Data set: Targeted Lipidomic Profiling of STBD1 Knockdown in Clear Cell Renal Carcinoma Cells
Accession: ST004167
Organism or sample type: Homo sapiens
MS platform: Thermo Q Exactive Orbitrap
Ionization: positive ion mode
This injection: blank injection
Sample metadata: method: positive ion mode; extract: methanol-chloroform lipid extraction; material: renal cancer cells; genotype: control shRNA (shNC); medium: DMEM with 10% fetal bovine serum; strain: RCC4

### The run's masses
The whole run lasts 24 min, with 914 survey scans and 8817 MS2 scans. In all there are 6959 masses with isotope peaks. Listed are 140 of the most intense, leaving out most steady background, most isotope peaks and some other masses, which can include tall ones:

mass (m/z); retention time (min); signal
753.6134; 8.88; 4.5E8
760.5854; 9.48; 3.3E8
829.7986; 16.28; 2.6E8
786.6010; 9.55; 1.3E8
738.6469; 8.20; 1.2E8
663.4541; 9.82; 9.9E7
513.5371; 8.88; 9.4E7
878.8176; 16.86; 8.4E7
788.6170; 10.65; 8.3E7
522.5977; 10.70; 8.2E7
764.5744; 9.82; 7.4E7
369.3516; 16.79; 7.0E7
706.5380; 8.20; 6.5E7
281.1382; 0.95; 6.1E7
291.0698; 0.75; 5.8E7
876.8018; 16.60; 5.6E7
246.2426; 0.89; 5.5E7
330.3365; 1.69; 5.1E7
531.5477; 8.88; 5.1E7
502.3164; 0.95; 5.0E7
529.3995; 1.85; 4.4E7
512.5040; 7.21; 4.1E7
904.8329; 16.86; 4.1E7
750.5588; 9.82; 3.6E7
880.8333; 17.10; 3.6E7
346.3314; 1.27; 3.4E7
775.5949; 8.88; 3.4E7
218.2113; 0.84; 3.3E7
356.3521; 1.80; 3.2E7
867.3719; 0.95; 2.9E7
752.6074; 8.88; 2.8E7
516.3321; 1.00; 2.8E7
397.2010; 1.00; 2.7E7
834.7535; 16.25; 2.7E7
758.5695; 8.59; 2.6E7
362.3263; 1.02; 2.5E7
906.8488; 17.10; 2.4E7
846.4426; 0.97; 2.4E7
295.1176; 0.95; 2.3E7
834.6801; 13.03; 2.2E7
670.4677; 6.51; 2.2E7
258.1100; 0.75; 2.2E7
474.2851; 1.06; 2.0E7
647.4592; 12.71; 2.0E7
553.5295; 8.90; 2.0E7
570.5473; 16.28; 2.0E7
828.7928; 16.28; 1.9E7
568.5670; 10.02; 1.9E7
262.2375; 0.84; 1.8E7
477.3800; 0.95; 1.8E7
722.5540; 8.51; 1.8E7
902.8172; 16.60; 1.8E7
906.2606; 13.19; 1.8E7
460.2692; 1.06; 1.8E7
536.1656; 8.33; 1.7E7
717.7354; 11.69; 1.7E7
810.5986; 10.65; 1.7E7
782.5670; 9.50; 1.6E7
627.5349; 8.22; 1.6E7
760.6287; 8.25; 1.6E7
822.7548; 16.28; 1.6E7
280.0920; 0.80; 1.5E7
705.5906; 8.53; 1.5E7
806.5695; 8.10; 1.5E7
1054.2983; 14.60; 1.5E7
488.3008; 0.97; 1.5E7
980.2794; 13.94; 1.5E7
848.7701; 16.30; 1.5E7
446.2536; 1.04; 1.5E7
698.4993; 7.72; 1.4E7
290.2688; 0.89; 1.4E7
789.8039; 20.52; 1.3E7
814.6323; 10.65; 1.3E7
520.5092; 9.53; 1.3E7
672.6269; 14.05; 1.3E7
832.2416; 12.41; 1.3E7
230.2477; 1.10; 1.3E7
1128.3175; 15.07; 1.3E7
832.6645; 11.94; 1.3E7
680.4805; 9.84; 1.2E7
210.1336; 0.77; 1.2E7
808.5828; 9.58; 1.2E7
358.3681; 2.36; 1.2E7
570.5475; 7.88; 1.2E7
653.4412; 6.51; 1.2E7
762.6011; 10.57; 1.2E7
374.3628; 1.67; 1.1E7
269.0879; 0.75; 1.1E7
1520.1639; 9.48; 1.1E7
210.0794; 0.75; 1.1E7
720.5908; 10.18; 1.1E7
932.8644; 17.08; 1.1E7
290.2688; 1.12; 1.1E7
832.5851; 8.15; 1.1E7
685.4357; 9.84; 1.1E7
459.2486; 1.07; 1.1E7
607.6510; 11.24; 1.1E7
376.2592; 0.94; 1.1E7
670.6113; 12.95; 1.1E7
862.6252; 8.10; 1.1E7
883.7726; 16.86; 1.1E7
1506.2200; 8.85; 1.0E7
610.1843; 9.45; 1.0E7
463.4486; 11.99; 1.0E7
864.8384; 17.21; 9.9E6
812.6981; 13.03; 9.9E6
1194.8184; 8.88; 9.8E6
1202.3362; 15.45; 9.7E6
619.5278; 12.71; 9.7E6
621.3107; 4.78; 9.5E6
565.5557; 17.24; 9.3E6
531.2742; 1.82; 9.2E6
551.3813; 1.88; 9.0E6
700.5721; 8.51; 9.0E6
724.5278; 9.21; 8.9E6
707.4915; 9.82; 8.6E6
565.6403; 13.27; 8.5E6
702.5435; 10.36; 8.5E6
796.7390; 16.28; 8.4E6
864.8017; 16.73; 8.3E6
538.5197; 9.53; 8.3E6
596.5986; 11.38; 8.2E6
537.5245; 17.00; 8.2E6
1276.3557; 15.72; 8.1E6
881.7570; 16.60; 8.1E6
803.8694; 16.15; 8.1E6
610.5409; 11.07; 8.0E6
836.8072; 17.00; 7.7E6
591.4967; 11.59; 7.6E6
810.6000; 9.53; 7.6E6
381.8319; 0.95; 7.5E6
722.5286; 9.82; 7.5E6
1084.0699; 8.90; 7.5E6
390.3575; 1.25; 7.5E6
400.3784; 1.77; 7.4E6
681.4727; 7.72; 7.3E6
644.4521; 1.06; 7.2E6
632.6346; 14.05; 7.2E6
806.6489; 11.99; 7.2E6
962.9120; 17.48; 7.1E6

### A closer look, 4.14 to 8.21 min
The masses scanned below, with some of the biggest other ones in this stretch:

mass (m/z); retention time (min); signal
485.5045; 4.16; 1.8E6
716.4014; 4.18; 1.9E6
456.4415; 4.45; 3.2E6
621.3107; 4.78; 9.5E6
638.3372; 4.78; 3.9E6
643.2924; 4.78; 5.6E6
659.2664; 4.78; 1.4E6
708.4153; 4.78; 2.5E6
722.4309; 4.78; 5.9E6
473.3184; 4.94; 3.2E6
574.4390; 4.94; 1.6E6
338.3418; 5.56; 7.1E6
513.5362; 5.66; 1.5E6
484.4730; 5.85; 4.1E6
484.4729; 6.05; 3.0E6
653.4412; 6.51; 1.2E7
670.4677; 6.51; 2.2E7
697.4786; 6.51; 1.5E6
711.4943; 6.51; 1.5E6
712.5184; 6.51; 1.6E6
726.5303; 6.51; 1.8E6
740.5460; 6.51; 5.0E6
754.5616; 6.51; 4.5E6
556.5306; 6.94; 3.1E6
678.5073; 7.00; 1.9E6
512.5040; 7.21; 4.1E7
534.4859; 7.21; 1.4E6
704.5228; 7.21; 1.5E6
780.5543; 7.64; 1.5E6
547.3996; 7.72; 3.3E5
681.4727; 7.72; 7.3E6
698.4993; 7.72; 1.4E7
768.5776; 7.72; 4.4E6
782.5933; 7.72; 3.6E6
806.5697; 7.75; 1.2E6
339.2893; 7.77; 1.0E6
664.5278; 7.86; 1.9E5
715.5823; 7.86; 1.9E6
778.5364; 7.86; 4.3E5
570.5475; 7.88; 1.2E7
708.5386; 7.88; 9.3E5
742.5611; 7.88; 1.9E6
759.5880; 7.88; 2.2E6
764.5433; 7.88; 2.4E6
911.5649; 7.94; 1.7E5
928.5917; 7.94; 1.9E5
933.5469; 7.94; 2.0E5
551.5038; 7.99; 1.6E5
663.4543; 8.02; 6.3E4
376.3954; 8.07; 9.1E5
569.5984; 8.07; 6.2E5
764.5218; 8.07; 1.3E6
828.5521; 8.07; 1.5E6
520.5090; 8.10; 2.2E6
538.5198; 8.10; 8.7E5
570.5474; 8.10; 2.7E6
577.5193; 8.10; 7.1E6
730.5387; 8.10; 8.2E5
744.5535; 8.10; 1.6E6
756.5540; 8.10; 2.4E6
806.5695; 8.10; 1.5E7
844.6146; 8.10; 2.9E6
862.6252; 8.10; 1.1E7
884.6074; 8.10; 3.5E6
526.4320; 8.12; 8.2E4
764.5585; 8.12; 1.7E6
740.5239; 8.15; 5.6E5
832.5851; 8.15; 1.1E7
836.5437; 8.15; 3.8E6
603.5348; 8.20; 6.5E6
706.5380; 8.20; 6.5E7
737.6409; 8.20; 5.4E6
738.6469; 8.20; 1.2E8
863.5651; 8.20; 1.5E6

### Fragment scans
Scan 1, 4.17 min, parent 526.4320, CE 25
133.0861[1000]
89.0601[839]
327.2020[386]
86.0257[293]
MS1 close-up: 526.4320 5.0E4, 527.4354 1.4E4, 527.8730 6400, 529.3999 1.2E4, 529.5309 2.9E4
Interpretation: Likely formula C27H56O8 ([M+NH4]+, ion C27H60NO8+). Likely class: Organooxygen compounds.
Candidates for C27H56O8 [M+NH4]+, with the chance of each: CCCCCCCCCCCCCOCCOCCOCCOCCOCCOCCOCCO (12%); other (88%)
Peak assignments: 327.2020: C14H31O8+

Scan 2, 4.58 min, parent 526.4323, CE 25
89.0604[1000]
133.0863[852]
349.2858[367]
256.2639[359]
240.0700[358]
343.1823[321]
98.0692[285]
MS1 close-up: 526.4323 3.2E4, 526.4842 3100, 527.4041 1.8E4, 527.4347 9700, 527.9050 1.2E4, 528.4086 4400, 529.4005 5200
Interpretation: Composition C27H60NO8+; not identified further. Likely class: Organooxygen compounds. This scan alone may not settle the call.
Peak assignments: 256.2639: C16H34NO+

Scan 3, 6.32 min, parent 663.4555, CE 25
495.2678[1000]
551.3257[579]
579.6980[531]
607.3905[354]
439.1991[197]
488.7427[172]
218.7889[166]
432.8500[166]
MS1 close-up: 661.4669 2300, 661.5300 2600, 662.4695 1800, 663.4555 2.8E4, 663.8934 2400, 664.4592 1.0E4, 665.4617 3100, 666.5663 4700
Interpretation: Composition C42H64O4P+; not identified further. This scan alone may not settle the call.

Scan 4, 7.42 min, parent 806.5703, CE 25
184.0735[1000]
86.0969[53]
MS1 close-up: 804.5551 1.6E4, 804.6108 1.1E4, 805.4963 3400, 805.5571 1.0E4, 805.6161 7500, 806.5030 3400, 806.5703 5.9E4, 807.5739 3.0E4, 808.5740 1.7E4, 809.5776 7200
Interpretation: Level 3: PC 38:6 | C46H80NO8P | [M+H]+.
Peak assignments: 86.0969: C5H12N+; 184.0735: C5H15NO4P+

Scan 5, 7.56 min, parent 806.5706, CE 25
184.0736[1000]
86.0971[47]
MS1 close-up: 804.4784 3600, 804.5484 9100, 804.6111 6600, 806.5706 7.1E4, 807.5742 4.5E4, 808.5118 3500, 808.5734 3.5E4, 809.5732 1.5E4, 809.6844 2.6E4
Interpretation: phosphatidylcholine; PC 38:6; C46H80NO8P; [M+H]+.
Peak assignments: 86.0971: C5H12N+; 184.0736: C5H15NO4P+

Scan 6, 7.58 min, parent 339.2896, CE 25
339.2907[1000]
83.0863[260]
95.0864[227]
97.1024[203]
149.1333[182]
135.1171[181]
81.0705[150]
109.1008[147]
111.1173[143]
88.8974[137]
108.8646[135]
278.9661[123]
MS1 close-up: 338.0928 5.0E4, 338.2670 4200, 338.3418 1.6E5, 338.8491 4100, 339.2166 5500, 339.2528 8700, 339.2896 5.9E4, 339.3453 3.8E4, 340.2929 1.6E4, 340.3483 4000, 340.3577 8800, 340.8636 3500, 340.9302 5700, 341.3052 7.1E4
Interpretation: Composition C21H39O3+; not identified further. Likely class: Glycerolipids. Possibly formed in the source.
Peak assignments: 81.0705: C6H9+; 83.0863: C6H11+; 95.0864: C7H11+; 97.1024: C7H13+; 109.1008: C8H13+; 111.1173: C8H15+; 135.1171: C10H15+; 149.1333: C11H17+; 339.2907: C21H39O3+ precursor

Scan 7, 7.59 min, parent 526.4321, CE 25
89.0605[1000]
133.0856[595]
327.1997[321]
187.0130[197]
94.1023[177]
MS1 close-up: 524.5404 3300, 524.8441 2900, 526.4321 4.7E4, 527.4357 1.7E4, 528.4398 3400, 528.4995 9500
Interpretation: Best ion formula, uncertain: C27H60NO8+.
Candidates for C27H56O8 [M+NH4]+, with the chance of each: CCCCCCCCCCCCCOCCOCCOCCOCCOCCOCCOCCO (12%); other (88%)

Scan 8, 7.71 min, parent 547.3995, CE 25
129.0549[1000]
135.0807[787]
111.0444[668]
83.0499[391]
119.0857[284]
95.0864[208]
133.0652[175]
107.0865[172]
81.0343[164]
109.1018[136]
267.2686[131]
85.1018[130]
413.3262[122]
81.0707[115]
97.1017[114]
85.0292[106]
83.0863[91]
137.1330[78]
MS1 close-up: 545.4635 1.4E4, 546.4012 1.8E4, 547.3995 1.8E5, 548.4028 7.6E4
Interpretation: Composition C33H55O6+; not identified further.
Peak assignments: 81.0343: C5H5O+; 81.0707: C6H9+; 83.0499: C5H7O+; 83.0863: C6H11+; 85.0292: C4H5O2+; 85.1018: C6H13+; 95.0864: C7H11+; 97.1017: C7H13+; 107.0865: C8H11+; 109.1018: C8H13+; 111.0444: C6H7O2+; 119.0857: C9H11+; 129.0549: C6H9O3+; 133.0652: C9H9O+; 135.0807: C9H11O+; 137.1330: C10H17+

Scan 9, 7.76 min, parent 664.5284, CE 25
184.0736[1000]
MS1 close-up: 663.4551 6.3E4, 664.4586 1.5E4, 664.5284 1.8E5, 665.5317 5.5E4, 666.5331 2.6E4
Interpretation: [M+H]+ of PC O-28:0, C36H74NO7P (rule-based lipid annotation).
Peak assignments: 184.0736: C5H15NO4P+

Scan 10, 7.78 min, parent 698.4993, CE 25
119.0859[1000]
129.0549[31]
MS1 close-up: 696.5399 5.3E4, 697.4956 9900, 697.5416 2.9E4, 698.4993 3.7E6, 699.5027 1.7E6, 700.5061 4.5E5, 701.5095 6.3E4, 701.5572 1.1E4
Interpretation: Best ion formula, uncertain: C42H68NO7+.
Peak assignments: 119.0859: C9H11+

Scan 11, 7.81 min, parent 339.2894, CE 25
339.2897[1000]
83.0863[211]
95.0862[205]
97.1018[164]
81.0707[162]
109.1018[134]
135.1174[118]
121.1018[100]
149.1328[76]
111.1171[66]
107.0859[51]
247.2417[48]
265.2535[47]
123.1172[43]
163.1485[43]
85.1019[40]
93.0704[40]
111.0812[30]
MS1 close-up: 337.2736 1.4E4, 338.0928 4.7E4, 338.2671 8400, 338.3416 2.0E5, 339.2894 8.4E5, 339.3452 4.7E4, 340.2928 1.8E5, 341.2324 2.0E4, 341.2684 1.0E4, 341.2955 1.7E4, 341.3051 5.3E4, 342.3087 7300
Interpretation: Composition C21H39O3+; not identified further.
Peak assignments: 81.0707: C6H9+; 83.0863: C6H11+; 85.1019: C6H13+; 93.0704: C7H9+; 95.0862: C7H11+; 97.1018: C7H13+; 107.0859: C8H11+; 109.1018: C8H13+; 111.0812: C7H11O+; 111.1171: C8H15+; 121.1018: C9H13+; 123.1172: C9H15+; 135.1174: C10H15+; 149.1328: C11H17+; 163.1485: C12H19+; 265.2535: C18H33O+; 339.2897: C21H39O3+ precursor

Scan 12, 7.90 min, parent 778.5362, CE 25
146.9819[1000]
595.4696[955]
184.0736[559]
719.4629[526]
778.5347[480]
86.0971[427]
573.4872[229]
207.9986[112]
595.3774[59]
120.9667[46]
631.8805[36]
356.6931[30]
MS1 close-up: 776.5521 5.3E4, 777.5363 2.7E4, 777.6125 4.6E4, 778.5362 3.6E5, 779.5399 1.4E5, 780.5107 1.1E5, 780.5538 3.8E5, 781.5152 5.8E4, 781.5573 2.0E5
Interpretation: Likely formula C42H78NO8P ([M+Na]+, ion C42H78NNaO8P+). Likely class: Glycerophospholipids.
Peak assignments: 86.0971: C5H12N+; 146.9819: C2H5NaO4P+; 207.9986: C3H8NNaO6P+; 573.4872: C35H66NaO4+; 778.5347: C42H78NNaO8P+ precursor

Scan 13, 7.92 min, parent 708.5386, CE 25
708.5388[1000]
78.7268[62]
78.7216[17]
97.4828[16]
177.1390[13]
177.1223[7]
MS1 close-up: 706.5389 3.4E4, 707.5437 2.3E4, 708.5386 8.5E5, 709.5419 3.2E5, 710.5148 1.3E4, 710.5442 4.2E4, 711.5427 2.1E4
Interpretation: Composition C39H75NNaO8+; not identified further. Another ion of the same compound would help confirm this.

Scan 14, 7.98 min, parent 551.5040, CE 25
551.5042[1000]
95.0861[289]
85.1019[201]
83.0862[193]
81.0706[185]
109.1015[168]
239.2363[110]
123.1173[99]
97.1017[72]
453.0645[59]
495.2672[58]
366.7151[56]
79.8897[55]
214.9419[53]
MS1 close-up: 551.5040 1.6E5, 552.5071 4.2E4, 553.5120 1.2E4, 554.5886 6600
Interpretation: Composition C35H67O4+; not identified further. Likely class: Glycerolipids.
Peak assignments: 81.0706: C6H9+; 83.0862: C6H11+; 85.1019: C6H13+; 95.0861: C7H11+; 97.1017: C7H13+; 109.1015: C8H13+; 123.1173: C9H15+; 551.5042: C35H67O4+ precursor

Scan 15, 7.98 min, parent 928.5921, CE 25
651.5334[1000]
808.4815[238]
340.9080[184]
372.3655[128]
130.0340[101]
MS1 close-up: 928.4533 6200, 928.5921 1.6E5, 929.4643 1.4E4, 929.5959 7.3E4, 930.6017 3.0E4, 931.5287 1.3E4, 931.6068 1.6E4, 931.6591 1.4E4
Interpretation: Likely formula C49H83O13P ([M+NH4]+, ion C49H87NO13P+).
Peak assignments: 372.3655: C26H46N+; 651.5334: C36H76O7P+

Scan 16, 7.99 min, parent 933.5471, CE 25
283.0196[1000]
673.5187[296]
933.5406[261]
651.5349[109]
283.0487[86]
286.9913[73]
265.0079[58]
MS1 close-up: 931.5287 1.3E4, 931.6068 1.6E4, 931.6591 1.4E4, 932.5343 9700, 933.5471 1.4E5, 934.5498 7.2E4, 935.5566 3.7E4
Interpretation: Elutes with scan 15, and together they fit one molecule, C49H83O13P, as [M+NH4]+ there and [M+Na]+ here. Lipid PI 40:6 (C49H83O13P, [M+Na]+); chains and positions are not fixed.
Peak assignments: 283.0196: C6H13NaO9P+; 933.5406: C49H83NaO13P+ precursor

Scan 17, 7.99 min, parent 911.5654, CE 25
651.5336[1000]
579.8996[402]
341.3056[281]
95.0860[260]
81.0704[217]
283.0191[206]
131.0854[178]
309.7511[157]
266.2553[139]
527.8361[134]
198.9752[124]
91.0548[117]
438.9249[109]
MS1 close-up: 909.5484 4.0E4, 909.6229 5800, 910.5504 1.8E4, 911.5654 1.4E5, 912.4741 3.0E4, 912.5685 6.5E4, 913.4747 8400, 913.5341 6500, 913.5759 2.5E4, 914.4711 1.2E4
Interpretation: Appears at about the same time as scan 16, and the two masses fit one molecule, C49H83O13P, as [M+Na]+ there and [M+H]+ here. Likely the lipid PI 40:6 (C49H83O13P, [M+H]+). This scan alone may not settle the call.
Peak assignments: 81.0704: C6H9+; 91.0548: C7H7+; 95.0860: C7H11+; 131.0854: C10H11+; 651.5336: C36H76O7P+

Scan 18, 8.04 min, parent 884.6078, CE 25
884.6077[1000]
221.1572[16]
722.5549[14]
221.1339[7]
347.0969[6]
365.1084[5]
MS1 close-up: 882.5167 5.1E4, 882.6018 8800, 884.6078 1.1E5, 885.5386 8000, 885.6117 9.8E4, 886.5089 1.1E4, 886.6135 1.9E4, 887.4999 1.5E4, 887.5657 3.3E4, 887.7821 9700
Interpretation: Best ion formula, uncertain: C46H87NNaO13+.

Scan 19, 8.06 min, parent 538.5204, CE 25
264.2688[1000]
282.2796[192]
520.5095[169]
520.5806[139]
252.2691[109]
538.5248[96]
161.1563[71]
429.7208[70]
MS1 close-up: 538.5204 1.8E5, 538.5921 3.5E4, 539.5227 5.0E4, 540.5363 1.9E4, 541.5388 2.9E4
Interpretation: Fragments are those of a ceramide. Mass fits Cer 18:1;O2/16:0, C34H67NO3, as [M+H]+.
Peak assignments: 252.2691: C17H34N+; 538.5248: C34H68NO3+ precursor

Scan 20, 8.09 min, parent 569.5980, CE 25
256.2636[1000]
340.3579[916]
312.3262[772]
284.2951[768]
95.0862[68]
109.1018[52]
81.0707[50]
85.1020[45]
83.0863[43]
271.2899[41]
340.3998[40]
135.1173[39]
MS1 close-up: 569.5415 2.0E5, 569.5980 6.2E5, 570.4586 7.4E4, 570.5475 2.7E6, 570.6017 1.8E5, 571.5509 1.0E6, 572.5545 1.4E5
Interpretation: Small ions: 109.1018 C8H13+, 95.0862 C7H11+. No confident formula. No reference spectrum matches.

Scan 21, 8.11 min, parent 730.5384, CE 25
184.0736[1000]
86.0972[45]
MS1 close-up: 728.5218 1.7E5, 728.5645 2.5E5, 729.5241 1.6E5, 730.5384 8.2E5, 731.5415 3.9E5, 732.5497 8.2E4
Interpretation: Level 3: PC 32:2 | C40H76NO8P | [M+H]+. Only the total of carbons and double bonds is known.
Peak assignments: 86.0972: C5H12N+; 184.0736: C5H15NO4P+

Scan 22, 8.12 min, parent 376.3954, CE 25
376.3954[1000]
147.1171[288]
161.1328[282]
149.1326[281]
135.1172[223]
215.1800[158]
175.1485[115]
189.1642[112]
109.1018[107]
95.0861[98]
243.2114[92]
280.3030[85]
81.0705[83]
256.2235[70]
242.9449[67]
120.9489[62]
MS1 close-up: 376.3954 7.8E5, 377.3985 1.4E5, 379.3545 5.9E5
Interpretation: Small ions: 161.1328 C12H17+, 147.1171 C11H15+, 135.1172 C10H15+, 109.1018 C8H13+, 95.0861 C7H11+, 81.0705 C6H9+. No confident formula. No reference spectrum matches.

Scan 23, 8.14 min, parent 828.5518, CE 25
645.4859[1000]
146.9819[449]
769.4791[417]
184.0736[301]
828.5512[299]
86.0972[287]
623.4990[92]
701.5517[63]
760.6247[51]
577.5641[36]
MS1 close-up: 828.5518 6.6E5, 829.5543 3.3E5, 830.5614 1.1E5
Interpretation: Best ion formula, uncertain: C46H80NNaO8P+. Likely class: Glycerophospholipids.
Peak assignments: 86.0972: C5H12N+; 146.9819: C2H5NaO4P+; 645.4859: C34H71NaO7P+; 828.5512: C46H80NNaO8P+ precursor

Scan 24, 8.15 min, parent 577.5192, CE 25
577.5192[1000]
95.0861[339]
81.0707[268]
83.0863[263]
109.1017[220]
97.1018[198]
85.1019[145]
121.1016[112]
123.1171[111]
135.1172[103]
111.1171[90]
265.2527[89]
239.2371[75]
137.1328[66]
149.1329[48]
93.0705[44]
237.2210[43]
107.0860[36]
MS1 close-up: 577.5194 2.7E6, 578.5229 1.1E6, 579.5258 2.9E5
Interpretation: Composition C37H69O4+; not identified further. Likely class: Glycerolipids.
Peak assignments: 81.0707: C6H9+; 83.0863: C6H11+; 85.1019: C6H13+; 93.0705: C7H9+; 95.0861: C7H11+; 97.1018: C7H13+; 107.0860: C8H11+; 109.1017: C8H13+; 111.1171: C8H15+; 121.1016: C9H13+; 123.1171: C9H15+; 135.1172: C10H15+; 137.1328: C10H17+; 149.1329: C11H17+; 577.5192: C37H69O4+ precursor

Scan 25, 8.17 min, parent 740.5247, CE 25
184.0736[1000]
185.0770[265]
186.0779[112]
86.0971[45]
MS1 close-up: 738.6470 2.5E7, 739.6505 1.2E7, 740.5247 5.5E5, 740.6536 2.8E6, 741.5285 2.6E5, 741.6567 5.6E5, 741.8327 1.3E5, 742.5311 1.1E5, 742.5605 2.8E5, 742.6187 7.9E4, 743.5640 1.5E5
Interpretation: Best ion formula, uncertain: C41H75NO8P+.
Peak assignments: 86.0971: C5H12N+; 184.0736: C5H15NO4P+

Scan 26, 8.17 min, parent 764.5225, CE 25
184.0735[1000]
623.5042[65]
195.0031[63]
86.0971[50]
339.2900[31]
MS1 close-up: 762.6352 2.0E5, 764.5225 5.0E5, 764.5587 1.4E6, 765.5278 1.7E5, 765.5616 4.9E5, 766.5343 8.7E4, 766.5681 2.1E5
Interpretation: Composition C43H75NO8P+; not identified further. Likely class: Glycerophospholipids.
Peak assignments: 86.0971: C5H12N+; 184.0735: C5H15NO4P+

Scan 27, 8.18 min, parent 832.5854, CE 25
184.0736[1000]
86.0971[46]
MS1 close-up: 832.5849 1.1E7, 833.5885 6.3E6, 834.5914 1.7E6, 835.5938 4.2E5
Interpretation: Likely formula C48H82NO8P ([M+H]+, ion C48H83NO8P+). Likely class: Glycerophospholipids.
Peak assignments: 86.0971: C5H12N+; 184.0736: C5H15NO4P+

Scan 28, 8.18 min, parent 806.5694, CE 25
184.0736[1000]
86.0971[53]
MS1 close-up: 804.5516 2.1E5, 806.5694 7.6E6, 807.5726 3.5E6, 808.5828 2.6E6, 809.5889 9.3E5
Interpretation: Lipid PC 38:6 (C46H80NO8P, [M+H]+); chains and positions are not fixed.
Peak assignments: 86.0971: C5H12N+; 184.0736: C5H15NO4P+

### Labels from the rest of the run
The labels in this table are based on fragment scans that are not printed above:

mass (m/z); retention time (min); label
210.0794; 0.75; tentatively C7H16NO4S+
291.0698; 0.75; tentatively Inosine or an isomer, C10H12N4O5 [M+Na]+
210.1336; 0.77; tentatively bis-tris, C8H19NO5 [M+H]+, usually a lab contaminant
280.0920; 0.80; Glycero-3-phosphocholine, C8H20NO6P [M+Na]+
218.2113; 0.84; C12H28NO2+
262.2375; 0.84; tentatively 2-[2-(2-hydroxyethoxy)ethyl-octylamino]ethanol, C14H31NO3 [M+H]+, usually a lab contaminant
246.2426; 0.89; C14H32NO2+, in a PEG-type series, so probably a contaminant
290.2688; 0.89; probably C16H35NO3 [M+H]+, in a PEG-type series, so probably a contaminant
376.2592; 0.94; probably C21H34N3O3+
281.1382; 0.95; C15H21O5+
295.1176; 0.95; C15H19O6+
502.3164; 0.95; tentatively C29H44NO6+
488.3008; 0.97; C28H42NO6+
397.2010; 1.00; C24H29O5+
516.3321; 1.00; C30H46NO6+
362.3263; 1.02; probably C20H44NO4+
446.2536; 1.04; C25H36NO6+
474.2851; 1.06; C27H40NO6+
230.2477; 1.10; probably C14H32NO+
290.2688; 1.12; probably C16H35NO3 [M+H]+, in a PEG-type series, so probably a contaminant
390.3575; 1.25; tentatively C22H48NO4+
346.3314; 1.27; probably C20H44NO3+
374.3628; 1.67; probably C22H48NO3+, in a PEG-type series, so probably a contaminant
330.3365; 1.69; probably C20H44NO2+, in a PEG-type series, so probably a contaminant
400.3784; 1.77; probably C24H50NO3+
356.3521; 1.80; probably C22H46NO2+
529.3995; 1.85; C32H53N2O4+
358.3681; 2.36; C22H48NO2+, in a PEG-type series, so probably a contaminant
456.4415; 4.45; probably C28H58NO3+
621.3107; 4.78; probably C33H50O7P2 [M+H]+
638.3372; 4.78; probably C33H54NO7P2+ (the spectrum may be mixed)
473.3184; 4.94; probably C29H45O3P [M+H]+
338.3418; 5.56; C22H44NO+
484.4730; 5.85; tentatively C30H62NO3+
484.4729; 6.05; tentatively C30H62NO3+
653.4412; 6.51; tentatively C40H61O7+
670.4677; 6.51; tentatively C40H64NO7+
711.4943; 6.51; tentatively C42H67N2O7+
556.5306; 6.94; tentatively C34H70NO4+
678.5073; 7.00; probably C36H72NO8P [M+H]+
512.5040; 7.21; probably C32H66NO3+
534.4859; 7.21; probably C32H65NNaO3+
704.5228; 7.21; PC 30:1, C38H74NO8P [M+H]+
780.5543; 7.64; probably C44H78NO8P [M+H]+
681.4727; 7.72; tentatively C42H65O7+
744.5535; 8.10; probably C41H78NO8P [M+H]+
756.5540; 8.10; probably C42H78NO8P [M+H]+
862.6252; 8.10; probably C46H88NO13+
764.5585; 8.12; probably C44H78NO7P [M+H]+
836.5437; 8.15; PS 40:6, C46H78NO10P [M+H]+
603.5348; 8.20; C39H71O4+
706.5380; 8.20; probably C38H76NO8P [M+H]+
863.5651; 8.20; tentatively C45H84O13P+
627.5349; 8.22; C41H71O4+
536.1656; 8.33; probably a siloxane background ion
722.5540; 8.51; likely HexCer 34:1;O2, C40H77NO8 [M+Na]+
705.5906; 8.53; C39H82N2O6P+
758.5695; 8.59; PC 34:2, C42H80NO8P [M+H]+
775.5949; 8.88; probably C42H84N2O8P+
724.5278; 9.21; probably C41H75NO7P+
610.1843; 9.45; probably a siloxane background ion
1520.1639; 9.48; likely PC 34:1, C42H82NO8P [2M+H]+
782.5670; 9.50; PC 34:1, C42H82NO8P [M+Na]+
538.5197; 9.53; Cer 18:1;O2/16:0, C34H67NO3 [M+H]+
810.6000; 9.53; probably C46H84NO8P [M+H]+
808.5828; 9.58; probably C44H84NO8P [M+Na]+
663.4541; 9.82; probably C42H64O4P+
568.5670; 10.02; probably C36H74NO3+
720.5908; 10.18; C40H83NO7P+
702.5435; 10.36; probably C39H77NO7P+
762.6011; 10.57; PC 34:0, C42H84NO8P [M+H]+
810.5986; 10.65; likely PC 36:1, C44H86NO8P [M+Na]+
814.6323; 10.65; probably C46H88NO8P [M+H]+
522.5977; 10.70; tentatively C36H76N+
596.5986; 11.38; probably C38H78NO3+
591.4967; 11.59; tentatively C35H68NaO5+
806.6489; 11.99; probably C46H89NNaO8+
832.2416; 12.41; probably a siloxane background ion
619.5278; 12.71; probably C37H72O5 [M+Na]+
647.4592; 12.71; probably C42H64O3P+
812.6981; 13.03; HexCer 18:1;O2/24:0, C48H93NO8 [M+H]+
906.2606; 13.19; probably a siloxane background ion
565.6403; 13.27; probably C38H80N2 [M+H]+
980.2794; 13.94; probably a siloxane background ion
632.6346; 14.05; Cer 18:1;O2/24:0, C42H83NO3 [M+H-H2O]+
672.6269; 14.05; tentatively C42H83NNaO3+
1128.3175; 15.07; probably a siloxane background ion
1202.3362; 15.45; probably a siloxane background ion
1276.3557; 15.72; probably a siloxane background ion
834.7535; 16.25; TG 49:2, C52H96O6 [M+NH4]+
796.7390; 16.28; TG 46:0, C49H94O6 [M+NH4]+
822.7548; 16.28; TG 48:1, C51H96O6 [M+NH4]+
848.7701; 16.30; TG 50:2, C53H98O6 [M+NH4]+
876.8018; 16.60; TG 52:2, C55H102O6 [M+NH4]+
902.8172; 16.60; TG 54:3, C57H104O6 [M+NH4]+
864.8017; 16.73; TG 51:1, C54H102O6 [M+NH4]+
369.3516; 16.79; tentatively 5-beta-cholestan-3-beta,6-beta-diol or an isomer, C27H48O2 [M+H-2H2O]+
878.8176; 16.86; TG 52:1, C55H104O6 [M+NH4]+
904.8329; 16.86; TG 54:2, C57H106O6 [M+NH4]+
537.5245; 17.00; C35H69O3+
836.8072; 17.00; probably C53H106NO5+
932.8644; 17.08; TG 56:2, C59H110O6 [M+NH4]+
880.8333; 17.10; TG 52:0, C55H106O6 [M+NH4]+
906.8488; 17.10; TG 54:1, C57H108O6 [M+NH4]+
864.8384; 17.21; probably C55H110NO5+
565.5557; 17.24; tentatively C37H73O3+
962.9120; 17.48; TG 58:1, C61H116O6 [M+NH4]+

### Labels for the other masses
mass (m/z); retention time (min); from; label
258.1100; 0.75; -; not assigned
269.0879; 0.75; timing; probably [M+H]+ of the molecule that gives 291.0698 (tentatively Inosine or an isomer)
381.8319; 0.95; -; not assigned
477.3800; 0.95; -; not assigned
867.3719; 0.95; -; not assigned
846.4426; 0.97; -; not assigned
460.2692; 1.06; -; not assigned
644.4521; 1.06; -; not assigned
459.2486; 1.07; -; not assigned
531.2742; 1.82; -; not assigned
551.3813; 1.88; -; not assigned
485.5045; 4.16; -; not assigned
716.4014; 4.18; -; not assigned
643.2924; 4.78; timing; probably [M+Na]+ of the molecule that gives 621.3107 (C33H50O7P2)
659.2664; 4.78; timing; probably [M+K]+ of the molecule that gives 621.3107 (C33H50O7P2)
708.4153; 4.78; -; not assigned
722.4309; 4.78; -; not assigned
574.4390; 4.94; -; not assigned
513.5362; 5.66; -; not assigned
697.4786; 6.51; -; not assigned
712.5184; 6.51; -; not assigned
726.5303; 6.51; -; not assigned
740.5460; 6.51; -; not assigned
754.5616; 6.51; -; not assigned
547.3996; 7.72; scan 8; C33H55O6+
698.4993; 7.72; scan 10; tentatively C42H68NO7+
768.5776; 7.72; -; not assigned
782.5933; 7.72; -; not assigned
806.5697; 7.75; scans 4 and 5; PC 38:6, C46H80NO8P [M+H]+
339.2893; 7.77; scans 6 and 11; C21H39O3+
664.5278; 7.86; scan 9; PC O-28:0, C36H74NO7P [M+H]+
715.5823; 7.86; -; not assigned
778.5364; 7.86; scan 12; probably C42H78NO8P [M+Na]+
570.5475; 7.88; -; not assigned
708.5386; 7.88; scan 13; probably C39H75NNaO8+
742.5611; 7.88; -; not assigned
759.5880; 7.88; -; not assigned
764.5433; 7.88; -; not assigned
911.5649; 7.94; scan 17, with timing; probably [M+H]+ of the molecule that gives 933.5469 (PI 40:6)
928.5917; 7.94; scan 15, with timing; probably [M+NH4]+ of the molecule that gives 933.5469 (PI 40:6)
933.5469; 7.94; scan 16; PI 40:6, C49H83O13P [M+Na]+
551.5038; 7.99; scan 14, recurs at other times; C35H67O4+ (perhaps background, or a peak's tail)
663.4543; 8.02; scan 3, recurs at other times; probably C42H64O4P+ (perhaps background, or a peak's tail)
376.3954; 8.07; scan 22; not assigned
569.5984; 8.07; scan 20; not assigned
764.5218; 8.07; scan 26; C43H75NO8P+
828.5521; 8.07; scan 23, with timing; probably [M+Na]+ of the molecule that gives 806.5695 (PC 38:6)
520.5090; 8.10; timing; probably [M+H-H2O]+ of the molecule that gives 538.5198 (Cer 18:1;O2/16:0)
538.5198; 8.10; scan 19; Cer 18:1;O2/16:0, C34H67NO3 [M+H]+
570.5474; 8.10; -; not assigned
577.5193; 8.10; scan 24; C37H69O4+
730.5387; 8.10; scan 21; PC 32:2, C40H76NO8P [M+H]+
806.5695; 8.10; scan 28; PC 38:6, C46H80NO8P [M+H]+
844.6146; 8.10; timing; probably [M+H-H2O]+ of the molecule that gives 862.6252 (C46H87NO13)
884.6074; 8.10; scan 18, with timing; probably [M+Na]+ of the molecule that gives 862.6252 (C46H87NO13)
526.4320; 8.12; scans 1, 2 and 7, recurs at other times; probably C27H56O8 [M+NH4]+ (perhaps background, or a peak's tail)
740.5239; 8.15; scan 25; tentatively C41H75NO8P+
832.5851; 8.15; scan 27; probably C48H82NO8P [M+H]+
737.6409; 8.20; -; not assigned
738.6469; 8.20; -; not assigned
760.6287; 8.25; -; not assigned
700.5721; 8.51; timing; probably [M+H]+ of the molecule that gives 722.5540 (likely HexCer 34:1;O2)
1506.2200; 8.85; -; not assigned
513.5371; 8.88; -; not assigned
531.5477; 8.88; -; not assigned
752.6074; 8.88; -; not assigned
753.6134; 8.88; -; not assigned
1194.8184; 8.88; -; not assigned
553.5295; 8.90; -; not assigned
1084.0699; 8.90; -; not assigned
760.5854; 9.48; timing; probably [M+H]+ of the molecule that gives 782.5670 (PC 34:1)
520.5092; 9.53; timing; probably [M+H-H2O]+ of the molecule that gives 538.5197 (Cer 18:1;O2/16:0)
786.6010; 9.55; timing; probably [M+H]+ of the molecule that gives 808.5828 (C44H84NO8P)
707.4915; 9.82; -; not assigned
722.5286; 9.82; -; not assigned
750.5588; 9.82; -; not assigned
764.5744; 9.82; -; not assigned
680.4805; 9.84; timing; probably [M+NH4]+ of the molecule that gives 663.4541 (C42H63O4P)
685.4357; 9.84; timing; probably [M+Na]+ of the molecule that gives 663.4541 (C42H63O4P)
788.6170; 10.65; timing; probably [M+H]+ of the molecule that gives 810.5986 (likely PC 36:1)
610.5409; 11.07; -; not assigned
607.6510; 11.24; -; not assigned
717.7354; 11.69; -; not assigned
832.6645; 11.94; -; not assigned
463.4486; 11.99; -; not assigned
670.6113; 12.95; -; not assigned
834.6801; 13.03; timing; probably [M+Na]+ of the molecule that gives 812.6981 (HexCer 18:1;O2/24:0)
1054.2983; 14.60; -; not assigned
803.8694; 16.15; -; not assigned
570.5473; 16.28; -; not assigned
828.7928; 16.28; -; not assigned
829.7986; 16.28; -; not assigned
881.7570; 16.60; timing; probably [M+Na]+ of the molecule that gives 876.8018 (TG 52:2)
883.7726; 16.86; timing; probably [M+Na]+ of the molecule that gives 878.8176 (TG 52:1)
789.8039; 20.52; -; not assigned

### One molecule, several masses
- At 0.75 min, 2 masses probably come from one molecule, tentatively Inosine or an isomer (C10H12N4O5): 291.0698 [M+Na]+ and 269.0879 [M+H]+.
- At 4.78 min, 3 masses probably come from one molecule, C33H50O7P2: 621.3107 [M+H]+, 643.2924 [M+Na]+ and 659.2664 [M+K]+.
- At 7.94 min, 3 masses probably come from one molecule, PI 40:6 (C49H83O13P): 933.5469 [M+Na]+, 911.5649 [M+H]+ and 928.5917 [M+NH4]+.
- At 8.10 min, 2 masses probably come from one molecule, PC 38:6 (C46H80NO8P): 806.5695 [M+H]+ and 828.5521 [M+Na]+.
- At 8.10 min, 2 masses probably come from one molecule, Cer 18:1;O2/16:0 (C34H67NO3): 538.5198 [M+H]+ and 520.5090 [M+H-H2O]+.
- At 8.10 min, 3 masses probably come from one molecule, C46H87NO13: 862.6252 [M+H]+, 884.6074 [M+Na]+ and 844.6146 [M+H-H2O]+.
- At 8.51 min, 2 masses probably come from one molecule, likely HexCer 34:1;O2 (C40H77NO8): 722.5540 [M+Na]+ and 700.5721 [M+H]+.
- At 9.50 min, 2 masses probably come from one molecule, PC 34:1 (C42H82NO8P): 782.5670 [M+Na]+ and 760.5854 [M+H]+.
- At 9.53 min, 2 masses probably come from one molecule, Cer 18:1;O2/16:0 (C34H67NO3): 538.5197 [M+H]+ and 520.5092 [M+H-H2O]+.
- At 9.58 min, 2 masses probably come from one molecule, C44H84NO8P: 808.5828 [M+Na]+ and 786.6010 [M+H]+.
- At 9.82 min, 3 masses probably come from one molecule, C42H63O4P: 663.4541 [M+H]+, 685.4357 [M+Na]+ and 680.4805 [M+NH4]+.
- At 10.65 min, 2 masses probably come from one molecule, likely PC 36:1 (C44H86NO8P): 810.5986 [M+Na]+ and 788.6170 [M+H]+.
- At 13.03 min, 2 masses probably come from one molecule, HexCer 18:1;O2/24:0 (C48H93NO8): 812.6981 [M+H]+ and 834.6801 [M+Na]+.
- At 16.60 min, 2 masses probably come from one molecule, TG 52:2 (C55H102O6): 876.8018 [M+NH4]+ and 881.7570 [M+Na]+.
- At 16.86 min, 2 masses probably come from one molecule, TG 52:1 (C55H104O6): 878.8176 [M+NH4]+ and 883.7726 [M+Na]+.